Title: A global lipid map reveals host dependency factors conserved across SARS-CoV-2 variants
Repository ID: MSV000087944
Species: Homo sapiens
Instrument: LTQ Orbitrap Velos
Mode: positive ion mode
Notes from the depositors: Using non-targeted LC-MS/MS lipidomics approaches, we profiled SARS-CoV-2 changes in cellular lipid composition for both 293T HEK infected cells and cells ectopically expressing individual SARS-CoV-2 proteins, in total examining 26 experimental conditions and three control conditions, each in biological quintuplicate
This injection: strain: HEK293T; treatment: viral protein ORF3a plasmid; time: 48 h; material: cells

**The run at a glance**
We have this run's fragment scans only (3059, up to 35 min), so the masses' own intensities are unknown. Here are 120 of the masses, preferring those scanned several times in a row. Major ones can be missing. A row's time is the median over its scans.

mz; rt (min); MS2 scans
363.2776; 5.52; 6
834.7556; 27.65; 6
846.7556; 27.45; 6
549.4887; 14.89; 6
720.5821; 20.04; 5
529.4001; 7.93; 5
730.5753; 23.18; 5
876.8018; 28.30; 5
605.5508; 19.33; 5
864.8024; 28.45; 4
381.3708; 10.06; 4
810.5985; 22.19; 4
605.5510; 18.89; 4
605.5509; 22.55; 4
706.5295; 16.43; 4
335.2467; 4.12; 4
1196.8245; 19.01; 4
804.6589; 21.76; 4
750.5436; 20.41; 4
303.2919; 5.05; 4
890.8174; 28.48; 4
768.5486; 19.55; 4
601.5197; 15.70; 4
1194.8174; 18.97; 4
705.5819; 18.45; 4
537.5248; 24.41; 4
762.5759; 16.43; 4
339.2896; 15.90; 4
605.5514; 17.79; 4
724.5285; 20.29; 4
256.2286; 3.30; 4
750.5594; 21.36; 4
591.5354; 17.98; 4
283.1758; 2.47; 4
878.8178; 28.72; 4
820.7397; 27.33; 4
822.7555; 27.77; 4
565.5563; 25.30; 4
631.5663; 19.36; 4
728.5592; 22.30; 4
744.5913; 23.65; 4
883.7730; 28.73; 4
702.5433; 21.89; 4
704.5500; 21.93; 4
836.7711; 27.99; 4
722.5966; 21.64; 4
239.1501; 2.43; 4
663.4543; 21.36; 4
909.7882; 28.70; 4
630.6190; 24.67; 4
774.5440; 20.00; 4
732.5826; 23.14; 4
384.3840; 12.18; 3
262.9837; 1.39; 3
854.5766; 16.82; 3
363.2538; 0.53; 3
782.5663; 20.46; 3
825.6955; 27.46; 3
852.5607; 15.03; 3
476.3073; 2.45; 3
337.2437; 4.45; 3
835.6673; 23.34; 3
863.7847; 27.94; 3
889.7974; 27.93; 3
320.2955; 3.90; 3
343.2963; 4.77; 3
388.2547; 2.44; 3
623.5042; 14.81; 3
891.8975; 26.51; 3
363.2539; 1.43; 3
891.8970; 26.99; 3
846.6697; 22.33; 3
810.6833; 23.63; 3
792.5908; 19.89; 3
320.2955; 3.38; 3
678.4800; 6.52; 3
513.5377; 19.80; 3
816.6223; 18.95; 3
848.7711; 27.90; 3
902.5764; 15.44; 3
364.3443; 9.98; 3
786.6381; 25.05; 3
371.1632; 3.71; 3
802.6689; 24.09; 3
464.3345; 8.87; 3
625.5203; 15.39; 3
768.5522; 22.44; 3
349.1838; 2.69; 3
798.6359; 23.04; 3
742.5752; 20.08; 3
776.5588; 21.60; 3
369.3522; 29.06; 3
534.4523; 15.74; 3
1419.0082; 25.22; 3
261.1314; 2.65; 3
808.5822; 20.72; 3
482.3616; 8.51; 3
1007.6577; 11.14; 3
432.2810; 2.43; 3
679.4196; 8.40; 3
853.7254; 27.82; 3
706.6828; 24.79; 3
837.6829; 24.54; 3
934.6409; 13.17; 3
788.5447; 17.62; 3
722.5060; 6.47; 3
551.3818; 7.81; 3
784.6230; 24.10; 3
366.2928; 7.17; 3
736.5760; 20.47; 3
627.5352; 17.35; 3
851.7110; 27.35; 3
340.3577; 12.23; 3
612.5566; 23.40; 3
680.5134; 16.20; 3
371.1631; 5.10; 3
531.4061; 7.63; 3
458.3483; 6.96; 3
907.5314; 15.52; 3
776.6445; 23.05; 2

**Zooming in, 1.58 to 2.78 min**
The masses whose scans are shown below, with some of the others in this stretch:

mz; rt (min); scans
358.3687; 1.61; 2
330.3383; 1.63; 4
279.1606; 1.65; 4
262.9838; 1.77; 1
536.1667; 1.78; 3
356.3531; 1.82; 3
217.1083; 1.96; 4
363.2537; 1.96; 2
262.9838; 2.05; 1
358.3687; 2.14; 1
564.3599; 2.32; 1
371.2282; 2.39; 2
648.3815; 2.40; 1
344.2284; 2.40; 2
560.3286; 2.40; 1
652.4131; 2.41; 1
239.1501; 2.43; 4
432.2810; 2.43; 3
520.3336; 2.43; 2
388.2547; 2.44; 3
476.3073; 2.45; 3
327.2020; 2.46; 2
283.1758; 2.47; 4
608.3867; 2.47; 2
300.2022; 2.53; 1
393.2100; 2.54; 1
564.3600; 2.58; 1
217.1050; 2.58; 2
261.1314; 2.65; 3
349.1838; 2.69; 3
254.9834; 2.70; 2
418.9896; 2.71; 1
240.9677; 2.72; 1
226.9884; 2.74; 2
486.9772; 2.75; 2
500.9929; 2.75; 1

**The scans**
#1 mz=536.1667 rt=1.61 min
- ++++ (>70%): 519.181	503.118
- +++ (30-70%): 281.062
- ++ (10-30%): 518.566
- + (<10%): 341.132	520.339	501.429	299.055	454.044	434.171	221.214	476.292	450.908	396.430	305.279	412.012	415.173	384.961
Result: Likely siloxane background ion. This scan alone may not settle the call.

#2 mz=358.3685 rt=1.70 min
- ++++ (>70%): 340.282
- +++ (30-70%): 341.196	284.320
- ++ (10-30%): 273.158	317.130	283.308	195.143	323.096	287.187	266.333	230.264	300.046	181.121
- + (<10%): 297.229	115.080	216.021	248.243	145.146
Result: Best ion formula, uncertain: C22H48NO2+. Much of the strong signal is not assigned to this ion.

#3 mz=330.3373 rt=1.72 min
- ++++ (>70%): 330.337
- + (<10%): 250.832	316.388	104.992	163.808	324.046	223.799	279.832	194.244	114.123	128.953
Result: Best ion formula, uncertain: C20H44NO2+.

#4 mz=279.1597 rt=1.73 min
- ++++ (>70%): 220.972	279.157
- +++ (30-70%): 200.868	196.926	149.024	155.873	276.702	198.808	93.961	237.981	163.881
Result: Best ion formula, uncertain: C16H23O4+. This scan alone may not settle the call.

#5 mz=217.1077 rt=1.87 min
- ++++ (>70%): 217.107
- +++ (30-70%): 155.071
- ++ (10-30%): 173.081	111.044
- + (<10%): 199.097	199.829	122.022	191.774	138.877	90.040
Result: Precursor loses H2O to 199.097. Candidate ion formulas, none certain: C10H17O5+, score 0.87. Top candidate: [M+H]+ of C10H16O5. If C10H17O5+: assigned ions: 199.097 C10H15O4+, 173.081 C8H13O4+, 155.071 C8H11O3+, 111.044 C6H7O2+.

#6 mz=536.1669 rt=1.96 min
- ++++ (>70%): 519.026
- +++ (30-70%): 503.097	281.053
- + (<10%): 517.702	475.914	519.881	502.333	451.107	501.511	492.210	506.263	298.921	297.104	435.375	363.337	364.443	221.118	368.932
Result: Likely siloxane background ion. This scan alone may not settle the call.

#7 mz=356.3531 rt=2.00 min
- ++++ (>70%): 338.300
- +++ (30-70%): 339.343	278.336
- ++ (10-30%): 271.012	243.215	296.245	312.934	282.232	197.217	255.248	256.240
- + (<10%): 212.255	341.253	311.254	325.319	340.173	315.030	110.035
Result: Best ion formula, uncertain: C22H46NO2+. This scan alone may not settle the call. Much of the strong signal is not assigned to this ion.

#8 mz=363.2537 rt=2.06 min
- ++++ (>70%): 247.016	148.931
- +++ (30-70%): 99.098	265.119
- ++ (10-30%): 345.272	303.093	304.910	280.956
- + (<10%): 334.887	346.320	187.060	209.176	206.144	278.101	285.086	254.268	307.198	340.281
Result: Best ion formula, uncertain: C22H35O4+. This scan alone may not settle the call. Much of the strong signal is not assigned to this ion.

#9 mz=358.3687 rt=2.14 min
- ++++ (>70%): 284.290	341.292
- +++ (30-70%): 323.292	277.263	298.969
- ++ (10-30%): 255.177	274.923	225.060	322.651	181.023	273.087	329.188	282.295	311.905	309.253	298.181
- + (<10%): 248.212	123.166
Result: Best ion formula, uncertain: C22H48NO2+. This scan alone may not settle the call. Much of the strong signal is not assigned to this ion.

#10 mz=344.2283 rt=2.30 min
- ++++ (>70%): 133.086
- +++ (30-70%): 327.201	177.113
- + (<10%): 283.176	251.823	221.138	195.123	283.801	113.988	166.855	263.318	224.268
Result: C14H30O8, seen as [M+NH4]+; assigned to heptaethylene glycol, OCCOCCOCCOCCOCCOCCOCCO.
Peak formulas, by exact mass:
  133.086 = C6H13O3+ (*CCOCCOCCO)
  177.113 = C8H17O4+ (*CCOCCOCCOCCO)
  195.123 = C8H19O5+ (*OCCOCCOCCOCCO)
  283.176 = C12H27O7+ (*OCCOCCOCCOCCOCCOCCO)
  327.201 = C14H31O8+ loss of NH3
Chance of each structure for C14H30O8 [M+NH4]+:
  heptaethylene glycol, OCCOCCOCCOCCOCCOCCOCCO, p=98%
  other, p=2%

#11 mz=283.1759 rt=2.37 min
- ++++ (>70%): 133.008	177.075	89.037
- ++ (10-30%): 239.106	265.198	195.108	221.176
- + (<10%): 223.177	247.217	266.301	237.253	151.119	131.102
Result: Best ion formula, uncertain: C12H27O7+. This scan alone may not settle the call. Much of the strong signal is not assigned to this ion.

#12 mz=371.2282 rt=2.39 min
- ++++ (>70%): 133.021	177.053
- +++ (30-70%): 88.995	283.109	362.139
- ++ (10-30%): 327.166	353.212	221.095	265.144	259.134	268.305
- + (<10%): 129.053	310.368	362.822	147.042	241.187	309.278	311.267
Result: Best ion formula, uncertain: C16H35O9+. This scan alone may not settle the call. Much of the strong signal is not assigned to this ion.

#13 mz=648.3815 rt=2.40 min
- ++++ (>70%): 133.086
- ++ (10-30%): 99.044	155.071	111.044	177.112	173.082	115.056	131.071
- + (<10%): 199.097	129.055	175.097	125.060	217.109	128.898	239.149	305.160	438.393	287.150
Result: C28H58NO15+; most likely C28H54O15 as [M+NH4]+. No structure assigned.
Peak formulas, by exact mass:
  99.044 = C5H7O2+
  111.044 = C6H7O2+
  125.060 = C7H9O2+
  129.055 = C6H9O3+
  131.071 = C6H11O3+
  133.086 = C6H13O3+
  155.071 = C8H11O3+
  173.082 = C8H13O4+
  175.097 = C8H15O4+
  177.112 = C8H17O4+
  199.097 = C10H15O4+
  239.149 = C10H23O6+
  287.150 = C14H23O6+
  305.160 = C14H25O7+

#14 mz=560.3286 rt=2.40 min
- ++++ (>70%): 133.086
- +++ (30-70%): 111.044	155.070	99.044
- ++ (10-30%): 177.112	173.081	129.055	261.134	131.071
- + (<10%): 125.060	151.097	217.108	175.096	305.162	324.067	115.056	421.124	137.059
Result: C24H50NO13+; most likely C24H46O13 as [M+NH4]+. No structure assigned.
Peak formulas, by exact mass:
  99.044 = C5H7O2+
  111.044 = C6H7O2+
  125.060 = C7H9O2+
  129.055 = C6H9O3+
  131.071 = C6H11O3+
  133.086 = C6H13O3+
  137.059 = C8H9O2+
  151.097 = C6H15O4+
  155.070 = C8H11O3+
  173.081 = C8H13O4+
  175.096 = C8H15O4+
  177.112 = C8H17O4+
  217.108 = C10H17O5+
  261.134 = C12H21O6+

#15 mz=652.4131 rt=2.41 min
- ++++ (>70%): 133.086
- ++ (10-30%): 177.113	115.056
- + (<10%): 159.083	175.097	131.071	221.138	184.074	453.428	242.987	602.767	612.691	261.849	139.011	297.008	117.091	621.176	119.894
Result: Likely HO-PEG14-OH, OCCOCCOCCOCCOCCOCCOCCOCCOCCOCCOCCOCCOCCOCCO (C28H58O15, [M+NH4]+).
Peak formulas, by exact mass:
  131.071 = C6H11O3+
  133.086 = C6H13O3+ (*CCOCCOCCO)
  175.097 = C8H15O4+
  177.113 = C8H17O4+ (*CCOCCOCCOCCO)
  221.138 = C10H21O5+ (*CCOCCOCCOCCOCCO)
Chance of each structure for C28H58O15 [M+NH4]+:
  HO-PEG14-OH, OCCOCCOCCOCCOCCOCCOCCOCCOCCOCCOCCOCCOCCOCCO, p=79%
  other, p=21%

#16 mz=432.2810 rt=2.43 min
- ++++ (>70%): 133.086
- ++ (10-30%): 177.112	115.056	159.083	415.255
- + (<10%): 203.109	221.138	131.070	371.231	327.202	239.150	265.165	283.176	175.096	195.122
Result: Likely Nonaethylene glycol, OCCOCCOCCOCCOCCOCCOCCOCCOCCO (C18H38O10, [M+NH4]+). Class: Organooxygen compounds.
Peak formulas, by exact mass:
  133.086 = C6H13O3+ (*CCOCCOCCO)
  177.112 = C8H17O4+ (*CCOCCOCCOCCO)
  415.255 = C18H39O10+ loss of NH3
Chance of each structure for C18H38O10 [M+NH4]+:
  Nonaethylene glycol, OCCOCCOCCOCCOCCOCCOCCOCCOCCO, p=90%
  other, p=10%

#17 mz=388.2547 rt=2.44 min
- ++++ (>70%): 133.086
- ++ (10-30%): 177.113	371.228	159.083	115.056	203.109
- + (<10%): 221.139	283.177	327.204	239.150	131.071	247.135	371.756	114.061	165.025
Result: Likely Octaethylene glycol, OCCOCCOCCOCCOCCOCCOCCOCCO (C16H34O9, [M+NH4]+). Class: Organooxygen compounds.
Peak formulas, by exact mass:
  133.086 = C6H13O3+ (*CCOCCOCCO)
  177.113 = C8H17O4+ (*CCOCCOCCOCCO)
  371.228 = C16H35O9+ loss of NH3
Chance of each structure for C16H34O9 [M+NH4]+:
  Octaethylene glycol, OCCOCCOCCOCCOCCOCCOCCOCCO, p=89%
  other, p=11%

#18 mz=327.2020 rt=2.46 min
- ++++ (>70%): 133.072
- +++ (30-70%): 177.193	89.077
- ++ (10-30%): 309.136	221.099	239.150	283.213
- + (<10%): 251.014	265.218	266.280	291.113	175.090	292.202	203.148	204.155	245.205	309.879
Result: Appears at about the same time as scan 10, and together they fit one molecule, C14H30O8, as [M+NH4]+ there and [M+H]+ here. So this ion is probably C14H31O8+.

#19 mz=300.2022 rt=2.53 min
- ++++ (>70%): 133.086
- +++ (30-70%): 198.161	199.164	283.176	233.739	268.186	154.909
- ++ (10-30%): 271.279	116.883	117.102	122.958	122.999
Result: Best ion formula, uncertain: C12H30NO7+. This scan alone may not settle the call.

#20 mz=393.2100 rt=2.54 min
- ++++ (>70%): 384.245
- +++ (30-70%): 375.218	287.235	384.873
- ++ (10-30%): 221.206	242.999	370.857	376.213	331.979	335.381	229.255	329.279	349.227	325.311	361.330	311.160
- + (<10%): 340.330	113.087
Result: Best ion formula, uncertain: C16H34NaO9+. Another ion of the same compound would help confirm this. Much of the strong signal is not assigned to this ion.

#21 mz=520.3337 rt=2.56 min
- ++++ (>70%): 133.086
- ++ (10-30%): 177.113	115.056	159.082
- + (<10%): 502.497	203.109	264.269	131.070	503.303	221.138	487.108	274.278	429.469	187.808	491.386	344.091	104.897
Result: Likely undecaethylene glycol, OCCOCCOCCOCCOCCOCCOCCOCCOCCOCCOCCO (C22H46O12, [M+NH4]+). Class: Organooxygen compounds.
Peak formulas, by exact mass:
  131.070 = C6H11O3+
  133.086 = C6H13O3+ (*CCOCCOCCO)
  177.113 = C8H17O4+ (*CCOCCOCCOCCO)
  264.269 = C18H34N+
Chance of each structure for C22H46O12 [M+NH4]+:
  undecaethylene glycol, OCCOCCOCCOCCOCCOCCOCCOCCOCCOCCOCCO, p=80%
  other, p=20%

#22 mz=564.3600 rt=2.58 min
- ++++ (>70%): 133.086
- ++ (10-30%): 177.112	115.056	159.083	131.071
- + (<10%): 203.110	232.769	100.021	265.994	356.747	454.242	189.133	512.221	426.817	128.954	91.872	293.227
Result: Likely dodecaethylene glycol, OCCOCCOCCOCCOCCOCCOCCOCCOCCOCCOCCOCCO (C24H50O13, [M+NH4]+).
Peak formulas, by exact mass:
  131.071 = C6H11O3+
  133.086 = C6H13O3+ (*CCOCCOCCO)
  177.112 = C8H17O4+ (*CCOCCOCCOCCO)
Chance of each structure for C24H50O13 [M+NH4]+:
  dodecaethylene glycol, OCCOCCOCCOCCOCCOCCOCCOCCOCCOCCOCCOCCO, p=73%
  other, p=27%

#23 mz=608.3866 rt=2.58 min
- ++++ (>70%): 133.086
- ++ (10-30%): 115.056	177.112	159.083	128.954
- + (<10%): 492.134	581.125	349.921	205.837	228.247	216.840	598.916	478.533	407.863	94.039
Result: Likely HO-PEG13-OH, OCCOCCOCCOCCOCCOCCOCCOCCOCCOCCOCCOCCOCCO (C26H54O14, [M+NH4]+). This scan alone may not settle the call.
Peak formulas, by exact mass:
  133.086 = C6H13O3+ (*CCOCCOCCO)
  177.112 = C8H17O4+ (*CCOCCOCCOCCO)
Chance of each structure for C26H54O14 [M+NH4]+:
  HO-PEG13-OH, OCCOCCOCCOCCOCCOCCOCCOCCOCCOCCOCCOCCOCCO, p=73%
  other, p=27%

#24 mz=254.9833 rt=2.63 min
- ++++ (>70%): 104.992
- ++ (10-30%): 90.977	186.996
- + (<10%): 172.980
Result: Likely salt cluster ion: C5H7O6Na4+.

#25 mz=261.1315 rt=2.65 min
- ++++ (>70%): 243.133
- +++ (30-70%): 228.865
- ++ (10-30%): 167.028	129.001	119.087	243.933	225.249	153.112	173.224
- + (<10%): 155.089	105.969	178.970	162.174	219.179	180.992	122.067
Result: Best ion formula, uncertain: C10H22NaO6+. This scan alone may not settle the call. Much of the strong signal is not assigned to this ion.

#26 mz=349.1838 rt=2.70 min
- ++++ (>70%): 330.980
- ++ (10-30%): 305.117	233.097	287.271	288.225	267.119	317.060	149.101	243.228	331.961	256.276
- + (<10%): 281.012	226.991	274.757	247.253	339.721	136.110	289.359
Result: Ion formula C14H30NaO8+; adduct and structure open. Another ion of the same compound would help confirm this. Much of the strong signal is not assigned to this ion.

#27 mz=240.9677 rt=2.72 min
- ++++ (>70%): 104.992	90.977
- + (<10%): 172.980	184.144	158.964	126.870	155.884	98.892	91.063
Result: Likely salt cluster ion: C4H5O6Na4+.

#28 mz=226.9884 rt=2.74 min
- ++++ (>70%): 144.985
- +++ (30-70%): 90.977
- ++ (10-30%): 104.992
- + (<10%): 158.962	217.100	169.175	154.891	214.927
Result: Likely inorganic or metal-containing ion.

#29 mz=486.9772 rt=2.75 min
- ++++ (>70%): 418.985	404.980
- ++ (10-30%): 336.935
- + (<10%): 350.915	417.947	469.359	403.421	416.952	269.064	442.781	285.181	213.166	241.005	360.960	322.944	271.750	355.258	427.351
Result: Likely salt cluster ion: C10H12O10F3Na6+. This scan alone may not settle the call.

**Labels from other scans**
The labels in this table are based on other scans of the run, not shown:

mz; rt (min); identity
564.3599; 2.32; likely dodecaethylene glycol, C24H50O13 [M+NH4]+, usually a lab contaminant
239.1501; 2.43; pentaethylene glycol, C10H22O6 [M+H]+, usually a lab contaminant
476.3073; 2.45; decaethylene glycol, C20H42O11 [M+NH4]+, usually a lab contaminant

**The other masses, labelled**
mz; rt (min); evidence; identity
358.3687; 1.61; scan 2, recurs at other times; tentatively C22H48NO2+ (the spectrum may be mixed) (perhaps background, or a peak's tail)
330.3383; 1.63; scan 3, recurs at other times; tentatively C20H44NO2+ (perhaps background, or a peak's tail)
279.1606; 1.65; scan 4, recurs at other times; tentatively C16H23O4+ (perhaps background, or a peak's tail)
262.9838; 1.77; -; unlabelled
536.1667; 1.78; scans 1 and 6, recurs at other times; probably a siloxane background ion (perhaps background, or a peak's tail)
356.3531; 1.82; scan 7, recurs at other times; tentatively C22H46NO2+ (the spectrum may be mixed) (perhaps background, or a peak's tail)
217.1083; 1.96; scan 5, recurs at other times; unlabelled (perhaps background, or a peak's tail)
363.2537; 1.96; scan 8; tentatively C22H35O4+ (the spectrum may be mixed)
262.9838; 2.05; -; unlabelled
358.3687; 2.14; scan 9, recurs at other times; tentatively C22H48NO2+ (the spectrum may be mixed) (perhaps background, or a peak's tail)
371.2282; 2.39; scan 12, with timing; probably [M+H]+ of the molecule that gives 388.2547 (likely Octaethylene glycol), usually a lab contaminant
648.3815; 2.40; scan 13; probably C28H54O15 [M+NH4]+
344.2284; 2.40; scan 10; heptaethylene glycol, C14H30O8 [M+NH4]+, usually a lab contaminant
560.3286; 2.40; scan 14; probably C24H46O13 [M+NH4]+
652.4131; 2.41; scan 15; likely HO-PEG14-OH, C28H58O15 [M+NH4]+, usually a lab contaminant
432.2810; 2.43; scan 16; likely Nonaethylene glycol, C18H38O10 [M+NH4]+, usually a lab contaminant
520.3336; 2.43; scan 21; likely undecaethylene glycol, C22H46O12 [M+NH4]+, usually a lab contaminant
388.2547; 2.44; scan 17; likely Octaethylene glycol, C16H34O9 [M+NH4]+, usually a lab contaminant
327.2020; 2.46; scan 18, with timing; probably [M+H]+ of the molecule that gives 344.2284 (heptaethylene glycol), usually a lab contaminant
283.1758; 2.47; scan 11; tentatively C12H27O7+ (the spectrum may be mixed)
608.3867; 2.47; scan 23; likely HO-PEG13-OH, C26H54O14 [M+NH4]+, usually a lab contaminant
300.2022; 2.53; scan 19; tentatively C12H30NO7+, in a PEG-type series, so probably a contaminant
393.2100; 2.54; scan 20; tentatively C16H34NaO9+ (the spectrum may be mixed)
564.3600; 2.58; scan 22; likely dodecaethylene glycol, C24H50O13 [M+NH4]+, usually a lab contaminant
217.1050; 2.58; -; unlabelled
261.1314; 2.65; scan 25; tentatively C10H22NaO6+ (the spectrum may be mixed)
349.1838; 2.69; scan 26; probably C14H30NaO8+ (the spectrum may be mixed)
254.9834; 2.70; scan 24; probably a salt cluster ion
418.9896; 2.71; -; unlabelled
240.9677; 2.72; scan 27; probably a salt cluster ion
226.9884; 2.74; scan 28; probably an inorganic or metal-containing ion
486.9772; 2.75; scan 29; probably a salt cluster ion
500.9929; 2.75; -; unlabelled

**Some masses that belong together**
- At 2.40 min, 2 masses probably come from one molecule, heptaethylene glycol (C14H30O8), usually a lab contaminant: 344.2284 [M+NH4]+ and 327.2020 [M+H]+.
- At 2.44 min, 2 masses probably come from one molecule, likely Octaethylene glycol (C16H34O9), usually a lab contaminant: 388.2547 [M+NH4]+ and 371.2282 [M+H]+.